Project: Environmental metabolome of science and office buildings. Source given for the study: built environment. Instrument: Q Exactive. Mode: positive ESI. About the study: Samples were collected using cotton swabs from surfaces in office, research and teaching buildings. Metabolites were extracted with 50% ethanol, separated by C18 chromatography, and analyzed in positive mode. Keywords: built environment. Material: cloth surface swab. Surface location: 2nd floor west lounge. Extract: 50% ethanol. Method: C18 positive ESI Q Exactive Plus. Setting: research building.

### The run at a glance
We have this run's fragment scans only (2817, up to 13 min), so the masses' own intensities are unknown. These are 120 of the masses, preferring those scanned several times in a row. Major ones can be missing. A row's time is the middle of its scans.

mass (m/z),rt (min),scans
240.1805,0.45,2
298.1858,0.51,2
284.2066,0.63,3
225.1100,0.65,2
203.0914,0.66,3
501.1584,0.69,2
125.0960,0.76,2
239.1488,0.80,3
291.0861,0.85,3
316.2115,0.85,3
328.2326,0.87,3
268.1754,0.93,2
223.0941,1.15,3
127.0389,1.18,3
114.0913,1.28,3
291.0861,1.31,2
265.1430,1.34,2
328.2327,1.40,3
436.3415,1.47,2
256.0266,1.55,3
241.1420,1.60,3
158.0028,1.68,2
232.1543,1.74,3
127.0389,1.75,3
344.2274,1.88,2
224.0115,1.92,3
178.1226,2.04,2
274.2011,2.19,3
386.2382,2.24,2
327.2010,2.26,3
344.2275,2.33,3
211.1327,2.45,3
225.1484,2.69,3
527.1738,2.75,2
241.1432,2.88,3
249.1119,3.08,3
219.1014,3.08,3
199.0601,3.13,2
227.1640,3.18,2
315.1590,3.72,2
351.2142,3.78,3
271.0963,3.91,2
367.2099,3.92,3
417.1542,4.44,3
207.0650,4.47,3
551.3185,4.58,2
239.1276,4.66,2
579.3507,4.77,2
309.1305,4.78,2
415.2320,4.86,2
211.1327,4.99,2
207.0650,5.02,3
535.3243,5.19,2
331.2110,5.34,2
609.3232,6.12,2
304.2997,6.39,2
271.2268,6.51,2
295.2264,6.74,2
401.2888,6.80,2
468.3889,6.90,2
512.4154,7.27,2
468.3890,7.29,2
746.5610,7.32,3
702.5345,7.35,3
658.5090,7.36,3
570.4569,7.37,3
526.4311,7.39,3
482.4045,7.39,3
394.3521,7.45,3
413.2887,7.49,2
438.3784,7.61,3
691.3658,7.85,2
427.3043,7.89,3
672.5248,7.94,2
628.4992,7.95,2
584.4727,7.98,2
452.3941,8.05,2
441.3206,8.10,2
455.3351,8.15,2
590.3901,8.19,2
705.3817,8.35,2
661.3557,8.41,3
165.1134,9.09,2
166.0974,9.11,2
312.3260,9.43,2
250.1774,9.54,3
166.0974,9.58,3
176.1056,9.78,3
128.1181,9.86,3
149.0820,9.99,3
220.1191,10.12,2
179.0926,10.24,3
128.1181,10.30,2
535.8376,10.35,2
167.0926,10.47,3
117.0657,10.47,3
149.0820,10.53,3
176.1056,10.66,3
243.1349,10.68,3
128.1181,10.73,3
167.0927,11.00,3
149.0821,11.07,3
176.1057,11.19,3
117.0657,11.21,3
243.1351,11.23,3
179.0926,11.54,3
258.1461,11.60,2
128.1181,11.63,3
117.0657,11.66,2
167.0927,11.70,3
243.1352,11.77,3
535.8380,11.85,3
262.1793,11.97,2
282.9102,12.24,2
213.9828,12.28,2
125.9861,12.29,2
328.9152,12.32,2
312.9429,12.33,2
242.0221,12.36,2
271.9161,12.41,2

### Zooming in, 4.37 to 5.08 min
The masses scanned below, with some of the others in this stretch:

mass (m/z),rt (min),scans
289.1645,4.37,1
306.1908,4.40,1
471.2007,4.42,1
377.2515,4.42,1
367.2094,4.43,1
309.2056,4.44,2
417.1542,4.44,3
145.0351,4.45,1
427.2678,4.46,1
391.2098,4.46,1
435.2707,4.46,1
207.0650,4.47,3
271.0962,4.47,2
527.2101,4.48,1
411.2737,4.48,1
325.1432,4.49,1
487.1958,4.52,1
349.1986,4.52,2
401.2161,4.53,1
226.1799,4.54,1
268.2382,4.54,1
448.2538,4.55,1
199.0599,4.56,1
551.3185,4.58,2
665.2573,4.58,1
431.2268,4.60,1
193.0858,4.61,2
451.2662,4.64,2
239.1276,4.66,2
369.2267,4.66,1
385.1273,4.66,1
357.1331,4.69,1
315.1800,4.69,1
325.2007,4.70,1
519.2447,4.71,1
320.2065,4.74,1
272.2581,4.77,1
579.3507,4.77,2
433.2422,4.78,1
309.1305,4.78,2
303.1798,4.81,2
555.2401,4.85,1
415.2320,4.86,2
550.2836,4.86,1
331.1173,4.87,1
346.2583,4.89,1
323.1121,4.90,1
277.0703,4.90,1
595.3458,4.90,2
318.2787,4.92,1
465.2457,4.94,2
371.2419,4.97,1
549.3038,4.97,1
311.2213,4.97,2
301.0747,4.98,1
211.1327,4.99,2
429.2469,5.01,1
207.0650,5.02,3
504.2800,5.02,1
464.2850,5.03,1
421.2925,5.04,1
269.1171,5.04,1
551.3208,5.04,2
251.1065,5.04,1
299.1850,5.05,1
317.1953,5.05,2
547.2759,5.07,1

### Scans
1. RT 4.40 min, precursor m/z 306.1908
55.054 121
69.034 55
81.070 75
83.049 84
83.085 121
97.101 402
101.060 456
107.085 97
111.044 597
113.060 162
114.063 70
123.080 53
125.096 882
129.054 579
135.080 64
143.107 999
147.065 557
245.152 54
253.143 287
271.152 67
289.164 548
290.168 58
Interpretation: Ion formula C14H28NO6+; adduct and structure open.
Peaks: 55.054: C4H7+; 69.034: C4H5O+; 81.070: C6H9+; 83.049: C5H7O+; 83.085: C6H11+; 97.101: C7H13+; 101.060: C5H9O2+; 107.085: C8H11+; 111.044: C6H7O2+; 113.060: C6H9O2+; 123.080: C8H11O+; 125.096: C8H13O+; 129.054: C6H9O3+; 135.080: C9H11O+; 143.107: C8H15O2+; 147.065: C6H11O4+; 253.143: C14H21O4+ (loss of 2 H2O + NH3); 289.164: C14H25O6+ (loss of NH3)

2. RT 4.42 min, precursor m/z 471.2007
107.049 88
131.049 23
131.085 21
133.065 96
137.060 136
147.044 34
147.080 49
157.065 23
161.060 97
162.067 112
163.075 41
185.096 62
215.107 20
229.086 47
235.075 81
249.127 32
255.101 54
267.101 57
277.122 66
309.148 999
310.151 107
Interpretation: Ion formula probably C26H31O8+.
Peaks: 107.049: C7H7O+; 133.065: C9H9O+; 137.060: C8H9O2+; 147.080: C10H11O+; 161.060: C10H9O2+; 162.067: C10H10O2+•; 163.075: C10H11O2+; 185.096: C13H13O+; 229.086: C14H13O3+; 235.075: C16H11O2+; 255.101: C16H15O3+; 267.101: C17H15O3+; 277.122: C19H17O2+; 309.148: C20H21O3+

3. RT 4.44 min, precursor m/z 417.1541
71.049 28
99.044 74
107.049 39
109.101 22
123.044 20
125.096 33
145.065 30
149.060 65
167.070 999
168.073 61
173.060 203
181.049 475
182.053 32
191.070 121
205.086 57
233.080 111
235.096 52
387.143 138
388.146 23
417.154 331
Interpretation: Ion formula C22H25O8+; adduct and structure open. Class: Furanoid lignans.
Peaks: 99.044: C5H7O2+; 149.060: C9H9O2+; 167.070: C9H11O3+; 173.060: C11H9O2+; 181.049: C9H9O4+; 191.070: C11H11O3+; 205.086: C12H13O3+; 233.080: C13H13O4+; 235.096: C13H15O4+; 387.143: C21H23O7+ (loss of CH2O); 417.154: C22H25O8+ (precursor)

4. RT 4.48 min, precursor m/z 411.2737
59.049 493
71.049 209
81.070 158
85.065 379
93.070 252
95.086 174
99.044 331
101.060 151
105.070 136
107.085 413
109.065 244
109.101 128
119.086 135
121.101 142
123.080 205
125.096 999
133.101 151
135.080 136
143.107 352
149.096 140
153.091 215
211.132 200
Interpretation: Ion formula C23H39O6+; adduct and structure open.
Peaks: 59.049: C3H7O+; 71.049: C4H7O+; 81.070: C6H9+; 85.065: C5H9O+; 93.070: C7H9+; 95.086: C7H11+; 99.044: C5H7O2+; 101.060: C5H9O2+; 105.070: C8H9+; 107.085: C8H11+; 109.065: C7H9O+; 109.101: C8H13+; 119.086: C9H11+; 121.101: C9H13+; 123.080: C8H11O+; 125.096: C8H13O+; 133.101: C10H13+; 135.080: C9H11O+; 143.107: C8H15O2+; 149.096: C10H13O+; 153.091: C9H13O2+; 211.132: C12H19O3+

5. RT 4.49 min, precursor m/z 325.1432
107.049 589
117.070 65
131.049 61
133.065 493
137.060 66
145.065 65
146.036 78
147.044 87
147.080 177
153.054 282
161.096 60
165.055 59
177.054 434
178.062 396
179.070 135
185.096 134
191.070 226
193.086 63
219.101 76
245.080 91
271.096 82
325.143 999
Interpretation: Ion formula C20H21O4+; adduct and structure open.
Peaks: 107.049: C7H7O+; 117.070: C9H9+; 131.049: C9H7O+; 133.065: C9H9O+; 137.060: C8H9O2+; 145.065: C10H9O+; 146.036: C9H6O2+•; 147.044: C9H7O2+; 147.080: C10H11O+; 153.054: C8H9O3+; 161.096: C11H13O+; 165.055: C9H9O3+; 177.054: C10H9O3+; 178.062: C10H10O3+•; 179.070: C10H11O3+; 185.096: C13H13O+; 191.070: C11H11O3+; 193.086: C11H13O3+; 219.101: C13H15O3+; 245.080: C14H13O4+ (loss of C6H8); 271.096: C16H15O4+ (loss of C4H6); 325.143: C20H21O4+ (precursor)

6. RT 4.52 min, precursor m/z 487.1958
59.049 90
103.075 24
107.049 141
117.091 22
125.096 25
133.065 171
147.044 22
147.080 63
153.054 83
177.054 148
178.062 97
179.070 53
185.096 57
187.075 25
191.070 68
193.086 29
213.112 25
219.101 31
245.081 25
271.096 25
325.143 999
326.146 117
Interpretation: Precursor ion composition C26H31O9+; no structure assigned.
Peaks: 59.049: C3H7O+; 107.049: C7H7O+; 133.065: C9H9O+; 147.080: C10H11O+; 153.054: C8H9O3+; 177.054: C10H9O3+; 179.070: C10H11O3+; 185.096: C13H13O+; 191.070: C11H11O3+; 325.143: C20H21O4+

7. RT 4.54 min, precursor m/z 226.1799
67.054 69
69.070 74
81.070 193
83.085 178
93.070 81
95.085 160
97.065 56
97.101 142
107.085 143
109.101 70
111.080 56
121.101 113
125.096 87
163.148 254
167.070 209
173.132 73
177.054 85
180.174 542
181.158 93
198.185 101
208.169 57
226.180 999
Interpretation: Ion formula C13H24NO2+; adduct and structure open.
Peaks: 67.054: C5H7+; 69.070: C5H9+; 81.070: C6H9+; 83.085: C6H11+; 93.070: C7H9+; 95.085: C7H11+; 97.065: C6H9O+; 97.101: C7H13+; 107.085: C8H11+; 109.101: C8H13+; 111.080: C7H11O+; 121.101: C9H13+; 125.096: C8H13O+; 163.148: C12H19+ (loss of CH5NO2); 173.132: C13H17+ (loss of 2 H2O + NH3); 180.174: C12H22N+ (loss of CH2O2); 181.158: C12H21O+ (loss of CH3NO); 198.185: C12H24NO+ (loss of CO); 208.169: C13H22NO+ (loss of H2O); 226.180: C13H24NO2+ (precursor)

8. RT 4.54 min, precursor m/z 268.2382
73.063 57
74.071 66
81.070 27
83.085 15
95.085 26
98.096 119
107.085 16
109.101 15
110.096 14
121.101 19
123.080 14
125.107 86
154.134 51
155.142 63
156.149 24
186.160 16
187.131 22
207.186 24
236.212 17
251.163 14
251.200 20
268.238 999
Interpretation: Mass differences fit CH4O to 236.212. Low-mass fragments fit 156.149 C8H18N3+, 154.134 C8H16N3+, 125.107 C7H13N2+, 123.080 C8H11O+, 121.101 C9H13+, 110.096 C7H12N+, 109.101 C8H13+, 107.085 C8H11+, 98.096 C6H12N+, 95.085 C7H11+, 83.085 C6H11+, 81.070 C6H9+, 74.071 C2H8N3+. Candidate ion formulas, none certain: C15H30N3O+ 0.42. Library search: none.

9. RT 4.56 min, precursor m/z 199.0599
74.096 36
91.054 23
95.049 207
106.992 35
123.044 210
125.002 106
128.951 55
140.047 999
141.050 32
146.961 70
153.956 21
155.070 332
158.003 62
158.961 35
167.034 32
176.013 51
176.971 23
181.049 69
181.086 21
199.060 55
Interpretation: Tentatively Syringic acid, COc1cc(C(=O)O)cc(OC)c1O or a related isomer (C9H10O5, [M+H]+).
Candidates for C9H10O5 [M+H]+, with the chance of each: Syringic acid, COc1cc(C(=O)O)cc(OC)c1O: 0.41; 3-Hydroxy-4,5-dimethoxybenzoic acid, COc1cc(C(=O)O)cc(O)c1OC: 0.18; none of these: 0.41
Peaks: 95.049: C6H7O+; 123.044: C7H7O2+ (loss of C2H4O3); 140.047: C7H8O3+•; 155.070: C8H11O3+ (loss of CO2); 181.049: C9H9O4+ (loss of H2O); 199.060: C9H11O5+ (precursor)

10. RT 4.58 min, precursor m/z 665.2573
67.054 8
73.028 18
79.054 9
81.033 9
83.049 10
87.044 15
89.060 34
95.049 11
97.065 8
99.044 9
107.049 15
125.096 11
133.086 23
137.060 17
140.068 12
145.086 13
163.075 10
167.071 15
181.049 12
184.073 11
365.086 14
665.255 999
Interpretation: Low-mass fragments fit 167.071 C9H11O3+, 145.086 C7H13O3+, 137.060 C8H9O2+, 133.086 C6H13O3+, 125.096 C8H13O+, 107.049 C7H7O+, 99.044 C5H7O2+, 97.065 C6H9O+, 95.049 C6H7O+, 89.060 C4H9O2+, 87.044 C4H7O2+, 83.049 C5H7O+, 81.033 C5H5O+, 79.054 C6H7+, 73.028 C3H5O2+, 67.054 C5H7+. Candidate ion formulas, none certain: C36H41O12+ 0.19. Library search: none.

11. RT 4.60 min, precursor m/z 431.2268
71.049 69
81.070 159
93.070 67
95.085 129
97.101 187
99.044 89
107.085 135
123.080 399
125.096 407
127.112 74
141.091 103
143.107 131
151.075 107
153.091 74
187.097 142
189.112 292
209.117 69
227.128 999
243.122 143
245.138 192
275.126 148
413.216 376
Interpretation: Ion formula C21H35O9+; adduct and structure open.
Peaks: 71.049: C4H7O+; 81.070: C6H9+; 93.070: C7H9+; 95.085: C7H11+; 97.101: C7H13+; 99.044: C5H7O2+; 107.085: C8H11+; 123.080: C8H11O+; 125.096: C8H13O+; 127.112: C8H15O+; 141.091: C8H13O2+; 143.107: C8H15O2+; 151.075: C9H11O2+; 153.091: C9H13O2+; 187.097: C9H15O4+; 189.112: C9H17O4+; 209.117: C12H17O3+; 227.128: C12H19O4+; 243.122: C12H19O5+; 245.138: C12H21O5+; 413.216: C21H33O8+ (loss of H2O)

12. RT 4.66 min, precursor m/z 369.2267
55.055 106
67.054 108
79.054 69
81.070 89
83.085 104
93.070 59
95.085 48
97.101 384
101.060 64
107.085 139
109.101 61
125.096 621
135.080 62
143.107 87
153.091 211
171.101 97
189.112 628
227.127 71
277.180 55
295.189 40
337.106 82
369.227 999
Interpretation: Ion formula C20H33O6+; adduct and structure open.
Peaks: 55.055: C4H7+; 67.054: C5H7+; 79.054: C6H7+; 81.070: C6H9+; 83.085: C6H11+; 93.070: C7H9+; 95.085: C7H11+; 97.101: C7H13+; 101.060: C5H9O2+; 107.085: C8H11+; 109.101: C8H13+; 125.096: C8H13O+; 135.080: C9H11O+; 143.107: C8H15O2+; 153.091: C9H13O2+; 171.101: C9H15O3+; 189.112: C9H17O4+; 227.127: C12H19O4+; 277.180: C17H25O3+ (loss of C3H8O3); 295.189: C17H27O4+ (loss of C3H6O2); 369.227: C20H33O6+ (precursor)

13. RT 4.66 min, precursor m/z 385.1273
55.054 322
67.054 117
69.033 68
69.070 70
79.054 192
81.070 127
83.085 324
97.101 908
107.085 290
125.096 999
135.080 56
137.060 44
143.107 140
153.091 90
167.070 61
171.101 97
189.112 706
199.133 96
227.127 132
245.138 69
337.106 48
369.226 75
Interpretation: Candidate ion formulas, none certain: C21H21O7+ 0.86. If C21H21O7+: assigned product ions: 337.106 C20H17O5+, 171.101 C9H15O3+, 167.070 C9H11O3+, 153.091 C9H13O2+, 137.060 C8H9O2+, 135.080 C9H11O+, 125.096 C8H13O+, 107.085 C8H11+, 97.101 C7H13+, 83.085 C6H11+, 81.070 C6H9+, 79.054 C6H7+, 69.070 C5H9+, 69.033 C4H5O+, 67.054 C5H7+, 55.054 C4H7+. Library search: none.

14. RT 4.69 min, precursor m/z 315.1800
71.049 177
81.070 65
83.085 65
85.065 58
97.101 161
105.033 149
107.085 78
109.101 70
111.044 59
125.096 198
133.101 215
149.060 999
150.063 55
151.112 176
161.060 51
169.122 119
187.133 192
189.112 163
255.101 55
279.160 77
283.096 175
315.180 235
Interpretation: Ion formula probably C16H27O6+.
Peaks: 71.049: C4H7O+; 81.070: C6H9+; 83.085: C6H11+; 85.065: C5H9O+; 97.101: C7H13+; 105.033: C7H5O+; 107.085: C8H11+; 109.101: C8H13+; 111.044: C6H7O2+; 125.096: C8H13O+; 133.101: C10H13+; 149.060: C9H9O2+; 151.112: C10H15O+; 161.060: C10H9O2+; 169.122: C10H17O2+; 187.133: C10H19O3+; 189.112: C9H17O4+; 315.180: C16H27O6+ (precursor)

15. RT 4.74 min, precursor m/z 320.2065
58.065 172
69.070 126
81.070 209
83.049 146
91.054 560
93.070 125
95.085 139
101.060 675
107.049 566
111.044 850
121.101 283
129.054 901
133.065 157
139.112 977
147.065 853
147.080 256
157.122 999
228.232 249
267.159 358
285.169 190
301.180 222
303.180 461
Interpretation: Ion formula C15H30NO6+; adduct and structure open.
Peaks: 69.070: C5H9+; 81.070: C6H9+; 83.049: C5H7O+; 91.054: C7H7+; 93.070: C7H9+; 95.085: C7H11+; 101.060: C5H9O2+; 107.049: C7H7O+; 111.044: C6H7O2+; 121.101: C9H13+; 129.054: C6H9O3+; 133.065: C9H9O+; 139.112: C9H15O+; 147.065: C6H11O4+; 147.080: C10H11O+; 157.122: C9H17O2+; 267.159: C15H23O4+ (loss of 2 H2O + NH3); 285.169: C15H25O5+ (loss of H2O + NH3); 303.180: C15H27O6+ (loss of NH3)

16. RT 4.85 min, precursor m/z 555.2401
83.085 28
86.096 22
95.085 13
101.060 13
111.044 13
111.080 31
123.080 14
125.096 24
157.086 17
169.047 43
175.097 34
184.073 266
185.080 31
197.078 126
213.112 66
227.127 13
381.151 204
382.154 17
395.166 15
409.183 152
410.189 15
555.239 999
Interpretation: Mass differences fit C6H10O4 to 409.183. Low-mass fragments fit 157.086 C8H13O3+, 125.096 C8H13O+, 123.080 C8H11O+, 111.080 C7H11O+, 86.096 C5H12N+, 83.085 C6H11+. Formula: undetermined. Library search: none.

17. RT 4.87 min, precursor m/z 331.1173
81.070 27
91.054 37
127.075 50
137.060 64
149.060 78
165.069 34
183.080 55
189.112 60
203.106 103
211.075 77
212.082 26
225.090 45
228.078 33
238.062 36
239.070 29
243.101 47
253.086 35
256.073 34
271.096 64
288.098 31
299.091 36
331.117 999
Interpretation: Ion C18H19O6+, likely [M+H]+ of C18H18O6; structure open.
Peaks: 81.070: C6H9+; 91.054: C7H7+; 127.075: C7H11O2+; 137.060: C8H9O2+; 149.060: C9H9O2+; 165.069: C13H9+; 183.080: C13H11O+; 203.106: C13H15O2+; 211.075: C14H11O2+; 212.082: C14H12O2+•; 225.090: C15H13O2+; 228.078: C14H12O3+•; 238.062: C15H10O3+•; 239.070: C15H11O3+ (loss of C3H8O3); 243.101: C15H15O3+ (loss of C3H4O3); 253.086: C16H13O3+ (loss of C2H6O3); 256.073: C15H12O4+•; 271.096: C16H15O4+ (loss of C2H4O2); 288.098: C16H16O5+•; 299.091: C17H15O5+ (loss of CH4O); 331.117: C18H19O6+ (precursor)

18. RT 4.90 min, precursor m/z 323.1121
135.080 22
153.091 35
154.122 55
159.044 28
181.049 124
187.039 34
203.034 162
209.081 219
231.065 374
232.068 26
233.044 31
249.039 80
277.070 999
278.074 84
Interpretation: Ion C16H19O7+, likely [M+H]+ of C16H18O7; structure open.
Peaks: 181.049: C9H9O4+; 203.034: C11H7O4+; 209.081: C11H13O4+; 231.065: C13H11O4+ (loss of C3H8O3); 249.039: C12H9O6+ (loss of C4H10O); 277.070: C14H13O6+ (loss of C2H6O)

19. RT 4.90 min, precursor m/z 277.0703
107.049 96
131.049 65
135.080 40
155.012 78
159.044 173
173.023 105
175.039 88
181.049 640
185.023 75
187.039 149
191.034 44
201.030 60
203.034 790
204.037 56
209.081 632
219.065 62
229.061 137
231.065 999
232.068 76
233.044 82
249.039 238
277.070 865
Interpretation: Ion formula C14H13O6+; adduct and structure open.
Peaks: 107.049: C7H7O+; 131.049: C9H7O+; 159.044: C10H7O2+; 175.039: C10H7O3+; 181.049: C9H9O4+ (loss of C5H4O2); 187.039: C11H7O3+ (loss of C3H6O3); 191.034: C10H7O4+ (loss of C4H6O2); 203.034: C11H7O4+ (loss of C3H6O2); 219.065: C12H11O4+ (loss of C2H2O2); 231.065: C13H11O4+ (loss of CH2O2); 233.044: C12H9O5+ (loss of C2H4O); 249.039: C12H9O6+ (loss of C2H4); 277.070: C14H13O6+ (precursor)

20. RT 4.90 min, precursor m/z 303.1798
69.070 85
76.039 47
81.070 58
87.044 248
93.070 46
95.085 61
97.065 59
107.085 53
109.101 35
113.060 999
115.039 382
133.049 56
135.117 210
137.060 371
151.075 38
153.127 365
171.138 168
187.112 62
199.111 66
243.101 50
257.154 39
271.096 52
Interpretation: Ion formula C15H27O6+; adduct and structure open.
Peaks: 69.070: C5H9+; 81.070: C6H9+; 87.044: C4H7O2+; 93.070: C7H9+; 95.085: C7H11+; 97.065: C6H9O+; 107.085: C8H11+; 113.060: C6H9O2+; 115.039: C5H7O3+; 133.049: C5H9O4+; 135.117: C10H15+; 137.060: C8H9O2+; 153.127: C10H17O+; 171.138: C10H19O2+; 187.112: C13H15O+; 199.111: C14H15O+

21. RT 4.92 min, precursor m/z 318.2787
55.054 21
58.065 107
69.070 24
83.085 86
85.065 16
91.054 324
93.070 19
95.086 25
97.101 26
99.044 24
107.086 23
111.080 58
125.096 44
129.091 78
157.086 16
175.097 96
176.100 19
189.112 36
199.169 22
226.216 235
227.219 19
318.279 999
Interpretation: Ion C21H36NO+, likely [M]+ of C21H36NO; structure open.
Candidates for C21H36NO [M]+, with the chance of each: CC(=O)CCCCCCCCCC[N+](C)(C)Cc1ccccc1 (in silico): 0.22; none of these: 0.78
Peaks: 55.054: C4H7+; 58.065: C3H8N+; 69.070: C5H9+; 83.085: C6H11+; 85.065: C5H9O+; 91.054: C7H7+; 93.070: C7H9+; 95.086: C7H11+; 97.101: C7H13+; 107.086: C8H11+; 111.080: C7H11O+; 125.096: C8H13O+; 226.216: C14H28NO+ (loss of C7H8); 318.279: C21H36NO+ (precursor)

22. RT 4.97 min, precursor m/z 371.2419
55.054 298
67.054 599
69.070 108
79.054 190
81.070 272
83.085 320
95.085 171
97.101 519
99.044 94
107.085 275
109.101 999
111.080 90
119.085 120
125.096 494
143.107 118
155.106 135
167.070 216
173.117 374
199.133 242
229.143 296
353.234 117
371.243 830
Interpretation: Ion C20H35O6+, likely [M+H]+ of C20H34O6; structure open.
Peaks: 55.054: C4H7+; 67.054: C5H7+; 69.070: C5H9+; 79.054: C6H7+; 81.070: C6H9+; 83.085: C6H11+; 95.085: C7H11+; 97.101: C7H13+; 99.044: C5H7O2+; 107.085: C8H11+; 109.101: C8H13+; 111.080: C7H11O+; 119.085: C9H11+; 125.096: C8H13O+; 143.107: C8H15O2+; 155.106: C9H15O2+; 167.070: C9H11O3+; 173.117: C9H17O3+; 199.133: C11H19O3+; 229.143: C12H21O4+; 371.243: C20H35O6+ (precursor)

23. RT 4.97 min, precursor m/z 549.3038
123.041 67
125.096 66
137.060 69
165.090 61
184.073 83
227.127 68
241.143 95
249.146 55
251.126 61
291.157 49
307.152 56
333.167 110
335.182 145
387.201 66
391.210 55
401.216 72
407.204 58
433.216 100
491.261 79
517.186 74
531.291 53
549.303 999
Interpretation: Low-mass fragments fit 125.096 C8H13O+. Formula: undetermined. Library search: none.

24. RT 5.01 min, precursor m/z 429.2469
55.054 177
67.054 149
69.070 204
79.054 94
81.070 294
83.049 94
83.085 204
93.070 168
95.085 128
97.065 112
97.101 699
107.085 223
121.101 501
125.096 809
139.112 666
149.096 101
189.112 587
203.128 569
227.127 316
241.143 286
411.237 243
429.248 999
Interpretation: Ion formula C22H37O8+; adduct and structure open.
Peaks: 55.054: C4H7+; 67.054: C5H7+; 69.070: C5H9+; 79.054: C6H7+; 81.070: C6H9+; 83.049: C5H7O+; 83.085: C6H11+; 93.070: C7H9+; 95.085: C7H11+; 97.065: C6H9O+; 97.101: C7H13+; 107.085: C8H11+; 121.101: C9H13+; 125.096: C8H13O+; 139.112: C9H15O+; 149.096: C10H13O+; 189.112: C9H17O4+; 203.128: C10H19O4+; 227.127: C12H19O4+; 241.143: C13H21O4+; 411.237: C22H35O7+ (loss of H2O); 429.248: C22H37O8+ (precursor)

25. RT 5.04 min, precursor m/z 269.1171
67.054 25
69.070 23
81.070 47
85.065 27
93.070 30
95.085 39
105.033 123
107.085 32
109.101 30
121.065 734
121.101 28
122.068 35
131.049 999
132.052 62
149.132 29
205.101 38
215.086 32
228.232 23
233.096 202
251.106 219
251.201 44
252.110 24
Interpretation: Ion formula C17H17O3+; adduct and structure open.
Peaks: 81.070: C6H9+; 105.033: C7H5O+; 121.065: C8H9O+; 131.049: C9H7O+; 233.096: C17H13O+ (loss of 2 H2O); 251.106: C17H15O2+ (loss of H2O)

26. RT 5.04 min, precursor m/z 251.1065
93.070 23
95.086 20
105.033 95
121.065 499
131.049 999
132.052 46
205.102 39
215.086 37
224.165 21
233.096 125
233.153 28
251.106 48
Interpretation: Ion formula C17H15O2+; adduct and structure open.
Peaks: 105.033: C7H5O+; 121.065: C8H9O+; 131.049: C9H7O+; 233.096: C17H13O+ (loss of H2O); 251.106: C17H15O2+ (precursor)

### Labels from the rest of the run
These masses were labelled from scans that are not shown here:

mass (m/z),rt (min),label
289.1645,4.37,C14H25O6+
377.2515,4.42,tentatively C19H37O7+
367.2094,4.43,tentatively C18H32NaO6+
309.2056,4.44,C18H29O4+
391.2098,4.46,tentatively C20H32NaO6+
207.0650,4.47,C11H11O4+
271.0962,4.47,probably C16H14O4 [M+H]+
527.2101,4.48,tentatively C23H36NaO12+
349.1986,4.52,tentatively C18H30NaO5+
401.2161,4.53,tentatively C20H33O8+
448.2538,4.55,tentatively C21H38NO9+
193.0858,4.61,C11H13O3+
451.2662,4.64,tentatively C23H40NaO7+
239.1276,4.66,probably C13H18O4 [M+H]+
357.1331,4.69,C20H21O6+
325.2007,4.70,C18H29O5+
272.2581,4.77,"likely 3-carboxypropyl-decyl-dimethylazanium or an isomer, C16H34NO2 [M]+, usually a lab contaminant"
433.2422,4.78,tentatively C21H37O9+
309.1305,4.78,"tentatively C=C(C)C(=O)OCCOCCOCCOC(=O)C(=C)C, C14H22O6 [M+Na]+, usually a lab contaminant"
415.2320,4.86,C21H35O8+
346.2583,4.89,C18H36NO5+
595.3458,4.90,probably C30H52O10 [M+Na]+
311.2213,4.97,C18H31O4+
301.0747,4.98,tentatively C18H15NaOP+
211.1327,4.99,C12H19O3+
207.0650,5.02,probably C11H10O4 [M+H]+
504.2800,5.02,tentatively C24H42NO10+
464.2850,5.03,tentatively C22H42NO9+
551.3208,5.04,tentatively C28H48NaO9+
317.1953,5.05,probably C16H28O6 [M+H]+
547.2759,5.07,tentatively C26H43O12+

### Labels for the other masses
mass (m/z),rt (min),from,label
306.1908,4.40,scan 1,C14H28NO6+
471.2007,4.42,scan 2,tentatively C26H31O8+
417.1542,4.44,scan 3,C22H25O8+
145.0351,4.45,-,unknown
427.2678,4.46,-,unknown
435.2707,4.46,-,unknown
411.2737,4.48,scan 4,C23H39O6+
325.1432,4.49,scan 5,C20H21O4+
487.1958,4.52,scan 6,C26H31O9+
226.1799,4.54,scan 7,C13H24NO2+
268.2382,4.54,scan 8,unknown
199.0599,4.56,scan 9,"tentatively Syringic acid or an isomer, C9H10O5 [M+H]+"
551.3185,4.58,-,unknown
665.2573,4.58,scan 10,unknown
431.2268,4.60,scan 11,C21H35O9+
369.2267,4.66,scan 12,C20H33O6+
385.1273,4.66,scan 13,unknown
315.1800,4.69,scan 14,tentatively C16H27O6+
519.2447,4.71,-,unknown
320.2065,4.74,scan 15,C15H30NO6+
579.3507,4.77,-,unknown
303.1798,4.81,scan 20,C15H27O6+
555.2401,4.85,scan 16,unknown
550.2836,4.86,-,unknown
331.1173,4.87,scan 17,probably C18H18O6 [M+H]+
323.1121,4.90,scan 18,probably C16H18O7 [M+H]+
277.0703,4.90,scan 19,C14H13O6+
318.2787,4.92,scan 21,probably C21H36NO [M]+
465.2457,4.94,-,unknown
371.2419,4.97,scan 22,probably C20H34O6 [M+H]+
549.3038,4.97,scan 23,unknown
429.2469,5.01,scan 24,C22H37O8+
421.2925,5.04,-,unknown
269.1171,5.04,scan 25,C17H17O3+
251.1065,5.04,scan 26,C17H15O2+
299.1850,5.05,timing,probably [M+H-H2O]+ of the molecule that gives 317.1953 (C16H28O6)

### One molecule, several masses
- At 5.05 min, 2 masses probably come from one molecule, C16H28O6: 317.1953 [M+H]+ and 299.1850 [M+H-H2O]+.